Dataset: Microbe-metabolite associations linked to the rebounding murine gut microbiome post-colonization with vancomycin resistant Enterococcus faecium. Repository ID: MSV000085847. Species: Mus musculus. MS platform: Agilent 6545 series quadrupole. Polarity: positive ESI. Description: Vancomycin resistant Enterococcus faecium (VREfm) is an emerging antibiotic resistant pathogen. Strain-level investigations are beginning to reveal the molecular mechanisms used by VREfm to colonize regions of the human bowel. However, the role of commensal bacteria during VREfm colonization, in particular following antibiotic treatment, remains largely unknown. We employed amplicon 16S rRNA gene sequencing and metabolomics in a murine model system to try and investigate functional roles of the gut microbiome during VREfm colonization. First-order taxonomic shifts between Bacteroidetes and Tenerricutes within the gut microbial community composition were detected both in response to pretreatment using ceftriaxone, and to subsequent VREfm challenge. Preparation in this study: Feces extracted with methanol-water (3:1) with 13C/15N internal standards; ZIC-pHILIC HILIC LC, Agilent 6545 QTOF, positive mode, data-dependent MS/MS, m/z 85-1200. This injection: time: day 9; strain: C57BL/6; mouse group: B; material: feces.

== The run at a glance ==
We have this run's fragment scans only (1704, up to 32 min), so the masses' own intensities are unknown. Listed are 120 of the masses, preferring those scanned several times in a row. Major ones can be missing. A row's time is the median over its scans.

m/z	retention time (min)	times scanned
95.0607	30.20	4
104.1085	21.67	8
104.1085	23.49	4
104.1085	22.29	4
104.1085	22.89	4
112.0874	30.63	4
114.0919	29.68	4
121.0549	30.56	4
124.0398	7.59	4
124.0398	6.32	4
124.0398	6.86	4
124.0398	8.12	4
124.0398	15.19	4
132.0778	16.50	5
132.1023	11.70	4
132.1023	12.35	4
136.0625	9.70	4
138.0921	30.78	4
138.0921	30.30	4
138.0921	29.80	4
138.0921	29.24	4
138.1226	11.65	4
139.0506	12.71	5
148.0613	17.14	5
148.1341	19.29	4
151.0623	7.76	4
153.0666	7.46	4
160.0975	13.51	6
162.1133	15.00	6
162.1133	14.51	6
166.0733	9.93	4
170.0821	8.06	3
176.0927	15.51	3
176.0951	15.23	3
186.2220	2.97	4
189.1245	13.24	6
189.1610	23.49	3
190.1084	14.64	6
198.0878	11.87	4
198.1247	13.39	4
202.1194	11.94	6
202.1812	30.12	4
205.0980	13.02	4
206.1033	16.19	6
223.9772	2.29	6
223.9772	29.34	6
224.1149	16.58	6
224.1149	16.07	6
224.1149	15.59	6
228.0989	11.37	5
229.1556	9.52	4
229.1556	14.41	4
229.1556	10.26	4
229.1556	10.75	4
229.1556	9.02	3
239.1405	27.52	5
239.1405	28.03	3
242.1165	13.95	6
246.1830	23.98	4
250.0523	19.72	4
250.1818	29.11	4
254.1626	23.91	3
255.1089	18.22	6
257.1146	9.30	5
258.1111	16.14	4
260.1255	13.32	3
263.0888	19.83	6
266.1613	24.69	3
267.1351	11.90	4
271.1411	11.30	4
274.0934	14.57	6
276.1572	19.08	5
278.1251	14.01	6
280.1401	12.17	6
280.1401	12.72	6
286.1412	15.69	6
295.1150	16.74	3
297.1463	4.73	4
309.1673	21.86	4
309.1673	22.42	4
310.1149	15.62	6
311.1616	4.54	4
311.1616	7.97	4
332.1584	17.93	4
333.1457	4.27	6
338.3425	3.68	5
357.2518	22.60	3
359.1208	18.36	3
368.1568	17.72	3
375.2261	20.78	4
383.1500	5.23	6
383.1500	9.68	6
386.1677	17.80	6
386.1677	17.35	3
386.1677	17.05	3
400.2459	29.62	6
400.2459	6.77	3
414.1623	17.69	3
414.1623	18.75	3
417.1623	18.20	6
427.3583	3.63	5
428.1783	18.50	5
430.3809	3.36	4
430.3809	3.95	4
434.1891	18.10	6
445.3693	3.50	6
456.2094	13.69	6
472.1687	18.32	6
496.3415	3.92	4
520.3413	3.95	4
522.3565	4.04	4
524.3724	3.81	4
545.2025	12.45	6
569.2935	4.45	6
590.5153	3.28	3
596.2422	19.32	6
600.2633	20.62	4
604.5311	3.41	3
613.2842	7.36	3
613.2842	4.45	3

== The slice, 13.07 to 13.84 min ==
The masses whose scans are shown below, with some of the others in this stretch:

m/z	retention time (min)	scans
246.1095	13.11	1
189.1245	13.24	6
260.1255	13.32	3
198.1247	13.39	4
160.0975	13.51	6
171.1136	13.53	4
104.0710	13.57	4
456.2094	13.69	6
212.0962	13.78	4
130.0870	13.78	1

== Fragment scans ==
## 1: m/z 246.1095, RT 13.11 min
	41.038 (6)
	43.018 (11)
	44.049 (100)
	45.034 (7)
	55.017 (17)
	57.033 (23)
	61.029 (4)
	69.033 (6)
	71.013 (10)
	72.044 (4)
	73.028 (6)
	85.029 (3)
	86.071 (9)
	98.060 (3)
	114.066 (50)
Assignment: Ion formula probably C9H16N3O5+. This spectrum alone may not be enough to confirm it. (p = 0.74).
Peaks:
- 114.066: C4H8N3O+
- 86.071: C3H8N3+
- 73.028: C3H5O2+
- 71.013: C3H3O2+
- 69.033: C4H5O+
- 57.033: C3H5O+
- 55.017: C3H3O+
- 45.034: C2H5O+
- 44.049: C2H6N+
- 43.018: C2H3O+
- 41.038: C3H5+

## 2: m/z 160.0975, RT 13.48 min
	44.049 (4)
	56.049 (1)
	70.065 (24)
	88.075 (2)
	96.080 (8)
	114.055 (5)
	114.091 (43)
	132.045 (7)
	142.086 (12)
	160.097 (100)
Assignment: C7H14NO3+; most likely C7H13NO3 as [M+H]+. No structure assigned. (p = 0.94).
Peaks:
- 160.097: precursor
- 142.086: C7H12NO2+ (loss of H2O)
- 114.091: C6H12NO+ (loss of CH2O2)
- 114.055: C5H8NO2+ (loss of C2H6O)
- 96.080: C6H10N+ (loss of CH2O2 + H2O)
- 70.065: C4H8N+ (loss of C3H6O3)
- 44.049: C2H6N+
Possible structures for C7H13NO3 [M+H]+ (probability):
- Medicanine, O=C(O)C1CCN1CCCO, p=0.10
- none of these, p=0.90

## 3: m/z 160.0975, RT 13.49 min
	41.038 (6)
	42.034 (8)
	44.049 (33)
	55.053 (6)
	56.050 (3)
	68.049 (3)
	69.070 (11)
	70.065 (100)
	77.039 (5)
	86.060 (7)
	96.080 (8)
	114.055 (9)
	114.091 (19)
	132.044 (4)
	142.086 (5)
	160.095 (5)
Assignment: Level 3: related to the [M+H]+ ion of N,N-Bis(2-hydroxyethyl)formamide, O=CN(CCO)CCO, with +C2H2 (+26.0157 Da). So [M+H]+ of C7H13NO3. The scaffold is a hypothesis.
Peaks:
- 160.095: precursor
- 142.086: C7H12NO2+ (loss of H2O)
- 114.091: C6H12NO+ (loss of CH2O2)
- 96.080: C6H10N+ (loss of CH2O2 + H2O)
- 86.060: C4H8NO+ (loss of C3H6O2)
- 70.065: C4H8N+ (loss of C3H6O3)
- 69.070: C5H9+ (loss of C2H5NO3)
- 68.049: C4H6N+ (loss of C3H8O3)
- 44.049: C2H6N+
- 42.034: C2H4N+
- 41.038: C3H5+

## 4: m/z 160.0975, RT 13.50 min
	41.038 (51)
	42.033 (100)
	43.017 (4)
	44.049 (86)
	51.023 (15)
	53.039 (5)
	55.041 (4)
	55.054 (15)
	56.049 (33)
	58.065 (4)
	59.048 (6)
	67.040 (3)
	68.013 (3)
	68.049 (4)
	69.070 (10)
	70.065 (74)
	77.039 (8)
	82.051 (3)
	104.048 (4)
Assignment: C7H14NO3+; most likely C7H13NO3 as [M+H]+. No structure assigned. (p = 0.99).
Peaks:
- 77.039: C6H5+
- 70.065: C4H8N+ (loss of C3H6O3)
- 69.070: C5H9+ (loss of C2H5NO3)
- 68.049: C4H6N+ (loss of C3H8O3)
- 59.048: C3H7O+
- 58.065: C3H8N+
- 56.049: C3H6N+
- 55.054: C4H7+
- 53.039: C4H5+
- 51.023: C4H3+
- 44.049: C2H6N+
- 43.017: C2H3O+
- 42.033: C2H4N+
- 41.038: C3H5+
Possible structures for C7H13NO3 [M+H]+ (probability):
- 2-(cyclopropylamino)-3-hydroxybutanoic acid, CC(O)C(NC1CC1)C(=O)O, p=0.21
- 3-hydroxy-2-(prop-2-enylamino)butanoic acid, C=CCNC(C(=O)O)C(C)O, p=0.16
- none of these, p=0.63

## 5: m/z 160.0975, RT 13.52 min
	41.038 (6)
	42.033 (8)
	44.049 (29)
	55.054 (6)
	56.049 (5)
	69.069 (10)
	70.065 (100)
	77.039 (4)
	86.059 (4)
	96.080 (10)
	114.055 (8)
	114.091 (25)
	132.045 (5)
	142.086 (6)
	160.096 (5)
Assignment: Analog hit: N,N-Bis(2-hydroxyethyl)formamide | O=CN(CCO)CCO | [M+H]+ | delta +26.0157 | +C2H2. Likely C7H13NO3, observed as [M+H]+. Treat the relationship as a lead only.
Peaks:
- 160.096: precursor
- 142.086: C7H12NO2+ (loss of H2O)
- 114.091: C6H12NO+ (loss of CH2O2)
- 96.080: C6H10N+ (loss of CH2O2 + H2O)
- 86.059: C4H8NO+ (loss of C3H6O2)
- 70.065: C4H8N+ (loss of C3H6O3)
- 69.069: C5H9+ (loss of C2H5NO3)
- 44.049: C2H6N+
- 42.033: C2H4N+
- 41.038: C3H5+

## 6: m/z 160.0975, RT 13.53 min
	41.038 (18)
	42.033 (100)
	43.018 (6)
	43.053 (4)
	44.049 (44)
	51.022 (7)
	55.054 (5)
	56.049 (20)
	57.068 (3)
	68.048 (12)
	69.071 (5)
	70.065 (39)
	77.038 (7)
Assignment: C7H14NO3+; most likely C7H13NO3 as [M+H]+. No structure assigned. (p = 0.99).
Peaks:
- 77.038: C6H5+
- 70.065: C4H8N+ (loss of C3H6O3)
- 68.048: C4H6N+ (loss of C3H8O3)
- 56.049: C3H6N+
- 55.054: C4H7+
- 51.022: C4H3+
- 44.049: C2H6N+
- 43.018: C2H3O+
- 42.033: C2H4N+
- 41.038: C3H5+
Possible structures for C7H13NO3 [M+H]+ (probability):
- 2-(cyclopropylamino)-3-hydroxybutanoic acid, CC(O)C(NC1CC1)C(=O)O, p=0.21
- 3-hydroxy-2-(prop-2-enylamino)butanoic acid, C=CCNC(C(=O)O)C(C)O, p=0.16
- none of these, p=0.63

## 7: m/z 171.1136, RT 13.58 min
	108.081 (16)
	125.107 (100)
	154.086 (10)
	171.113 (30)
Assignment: C8H15N2O2+; most likely C8H14N2O2 as [M+H]+. No structure assigned. (p = 0.90).
Peaks:
- 171.113: precursor
- 154.086: C8H12NO2+ (loss of NH3)
- 125.107: C7H13N2+ (loss of CH2O2)
- 108.081: C7H10N+ (loss of CH5NO2)

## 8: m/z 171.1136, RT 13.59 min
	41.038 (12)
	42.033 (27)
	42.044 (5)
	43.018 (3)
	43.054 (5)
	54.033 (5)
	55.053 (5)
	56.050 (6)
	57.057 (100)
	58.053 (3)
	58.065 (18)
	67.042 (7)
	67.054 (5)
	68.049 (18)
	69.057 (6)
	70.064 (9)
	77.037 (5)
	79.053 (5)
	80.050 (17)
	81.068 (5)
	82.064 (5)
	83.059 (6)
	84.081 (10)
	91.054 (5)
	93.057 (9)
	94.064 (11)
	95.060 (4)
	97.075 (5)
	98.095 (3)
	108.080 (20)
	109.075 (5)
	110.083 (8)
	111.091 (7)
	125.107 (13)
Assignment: C8H15N2O2+; most likely C8H14N2O2 as [M+H]+. No structure assigned. (p = 0.96).
Peaks:
- 125.107: C7H13N2+ (loss of CH2O2)
- 111.091: C6H11N2+ (loss of C2H4O2)
- 109.075: C6H9N2+ (loss of C2H6O2)
- 108.080: C7H10N+ (loss of CH5NO2)
- 97.075: C5H9N2+ (loss of C3H6O2)
- 95.060: C5H7N2+ (loss of C3H8O2)
- 91.054: C7H7+
- 84.081: C5H10N+ (loss of C3H5NO2)
- 83.059: C4H7N2+ (loss of C4H8O2)
- 80.050: C5H6N+ (loss of C3H9NO2)
- 79.053: C6H7+ (loss of C2H8N2O2)
- 70.064: C4H8N+
- 68.049: C4H6N+
- 67.054: C5H7+
- 58.065: C3H8N+
- 56.050: C3H6N+
- 54.033: C3H4N+
- 43.054: C3H7+
- 42.033: C2H4N+
- 41.038: C3H5+

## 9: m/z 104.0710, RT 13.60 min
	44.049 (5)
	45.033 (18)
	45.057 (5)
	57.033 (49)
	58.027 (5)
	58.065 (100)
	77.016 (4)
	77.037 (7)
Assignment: C4H10NO2+; most likely C4H9NO2 as [M+H]+. No structure assigned. (p = 0.92).
Peaks:
- 58.065: C3H8N+ (loss of CH2O2)
- 57.033: C3H5O+ (loss of CH5NO)
- 45.033: C2H5O+ (loss of C2H5NO)
- 44.049: C2H6N+ (loss of C2H4O2)
Possible structures (probability):
- 3-aminoisobutanoic acid, CC(CN)C(=O)O as [M+H]+, p=0.10
- carboxy(trimethyl)azanium, C[N+](C)(C)C(=O)O as [M]+, p=0.06
- gamma-Aminobutyric acid, NCCCC(=O)O as [M+H]+, p=0.04
- none of these, p=0.80

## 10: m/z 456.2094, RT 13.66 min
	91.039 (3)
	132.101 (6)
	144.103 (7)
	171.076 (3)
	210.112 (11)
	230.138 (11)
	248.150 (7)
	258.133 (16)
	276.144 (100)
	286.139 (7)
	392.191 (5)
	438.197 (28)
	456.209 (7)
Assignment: C18H34NO12+; most likely C18H33NO12 as [M+H]+. No structure assigned. (p = 0.95).
Peaks:
- 456.209: precursor
- 438.197: C18H32NO11+ (loss of H2O)
- 392.191: C17H30NO9+ (loss of CH2O2 + H2O)
- 276.144: C12H22NO6+
- 258.133: C12H20NO5+
- 248.150: C11H22NO5+
- 230.138: C11H20NO4+
- 210.112: C11H16NO3+
- 132.101: C6H14NO2+
Possible structures for C18H33NO12 [M+H]+ (probability):
- CC(C)CC(NCC1(O)OCC(O)C(OC2OC(CO)C(O)C(O)C2O)C1O)C(=O)O, p=0.23
- CC(C)CC(NCC1(O)OC(CO)C(OC2OC(CO)C(O)C(O)C2O)C1O)C(=O)O, p=0.13
- none of these, p=0.64

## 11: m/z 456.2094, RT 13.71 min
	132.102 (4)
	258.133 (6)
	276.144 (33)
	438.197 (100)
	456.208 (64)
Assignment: C18H34NO12+; most likely C18H33NO12 as [M+H]+. No structure assigned. (p = 0.95).
Peaks:
- 456.208: precursor
- 438.197: C18H32NO11+ (loss of H2O)
- 276.144: C12H22NO6+
- 258.133: C12H20NO5+

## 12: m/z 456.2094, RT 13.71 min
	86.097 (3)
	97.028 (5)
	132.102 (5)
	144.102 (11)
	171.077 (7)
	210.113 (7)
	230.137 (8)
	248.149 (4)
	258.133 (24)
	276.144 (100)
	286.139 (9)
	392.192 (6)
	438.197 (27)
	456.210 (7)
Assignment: C18H34NO12+; most likely C18H33NO12 as [M+H]+. No structure assigned. (p = 0.93).
Peaks:
- 456.210: precursor
- 438.197: C18H32NO11+ (loss of H2O)
- 392.192: C17H30NO9+ (loss of CH2O2 + H2O)
- 276.144: C12H22NO6+
- 258.133: C12H20NO5+
- 248.149: C11H22NO5+
- 210.113: C11H16NO3+
- 144.102: C7H14NO2+
- 132.102: C6H14NO2+
- 97.028: C5H5O2+

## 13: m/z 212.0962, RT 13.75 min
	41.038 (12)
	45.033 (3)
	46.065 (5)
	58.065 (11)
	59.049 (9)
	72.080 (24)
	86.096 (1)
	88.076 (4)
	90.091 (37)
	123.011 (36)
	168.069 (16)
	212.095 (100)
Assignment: The ion is C7H18NO4S+. (p = 1.00).
Peaks:
- 212.095: precursor
- 168.069: C5H14NO3S+ (loss of C2H4O)
- 123.011: C3H7O3S+ (loss of C4H11NO)
- 90.091: C4H12NO+
- 88.076: C4H10NO+
- 72.080: C4H10N+
- 59.049: C3H7O+
- 58.065: C3H8N+
- 46.065: C2H8N+
- 45.033: C2H5O+
- 41.038: C3H5+

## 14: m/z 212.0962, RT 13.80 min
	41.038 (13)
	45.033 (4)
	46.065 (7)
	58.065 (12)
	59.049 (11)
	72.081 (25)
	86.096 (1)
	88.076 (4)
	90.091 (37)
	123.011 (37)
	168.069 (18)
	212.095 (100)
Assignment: The ion is C7H18NO4S+. (p = 1.00). Likely class: Organic sulfonic acids and derivatives.
Peaks:
- 212.095: precursor
- 168.069: C5H14NO3S+ (loss of C2H4O)
- 123.011: C3H7O3S+ (loss of C4H11NO)
- 90.091: C4H12NO+
- 88.076: C4H10NO+
- 72.081: C4H10N+
- 59.049: C3H7O+
- 58.065: C3H8N+
- 46.065: C2H8N+
- 45.033: C2H5O+
- 41.038: C3H5+

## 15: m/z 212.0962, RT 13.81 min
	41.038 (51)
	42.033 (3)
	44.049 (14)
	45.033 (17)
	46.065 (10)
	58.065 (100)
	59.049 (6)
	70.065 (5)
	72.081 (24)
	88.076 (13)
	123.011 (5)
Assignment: The ion is C7H18NO4S+. (p = 0.98).
Peaks:
- 123.011: C3H7O3S+ (loss of C4H11NO)
- 88.076: C4H10NO+
- 72.081: C4H10N+
- 70.065: C4H8N+
- 59.049: C3H7O+
- 58.065: C3H8N+
- 46.065: C2H8N+
- 45.033: C2H5O+
- 44.049: C2H6N+
- 41.038: C3H5+

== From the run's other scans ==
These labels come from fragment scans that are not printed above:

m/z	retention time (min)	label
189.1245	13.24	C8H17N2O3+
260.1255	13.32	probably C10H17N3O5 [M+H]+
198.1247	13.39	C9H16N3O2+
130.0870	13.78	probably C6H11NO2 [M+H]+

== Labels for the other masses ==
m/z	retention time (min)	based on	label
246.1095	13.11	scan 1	tentatively C9H16N3O5+
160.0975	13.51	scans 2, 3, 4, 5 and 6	probably C7H13NO3 [M+H]+
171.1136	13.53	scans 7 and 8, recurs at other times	probably C8H14N2O2 [M+H]+ (perhaps background, or a peak's tail)
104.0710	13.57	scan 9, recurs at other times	probably C4H9NO2 [M+H]+ (perhaps background, or a peak's tail)
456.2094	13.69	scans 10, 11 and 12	probably C18H33NO12 [M+H]+
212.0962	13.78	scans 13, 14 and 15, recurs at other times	C7H18NO4S+ (perhaps background, or a peak's tail)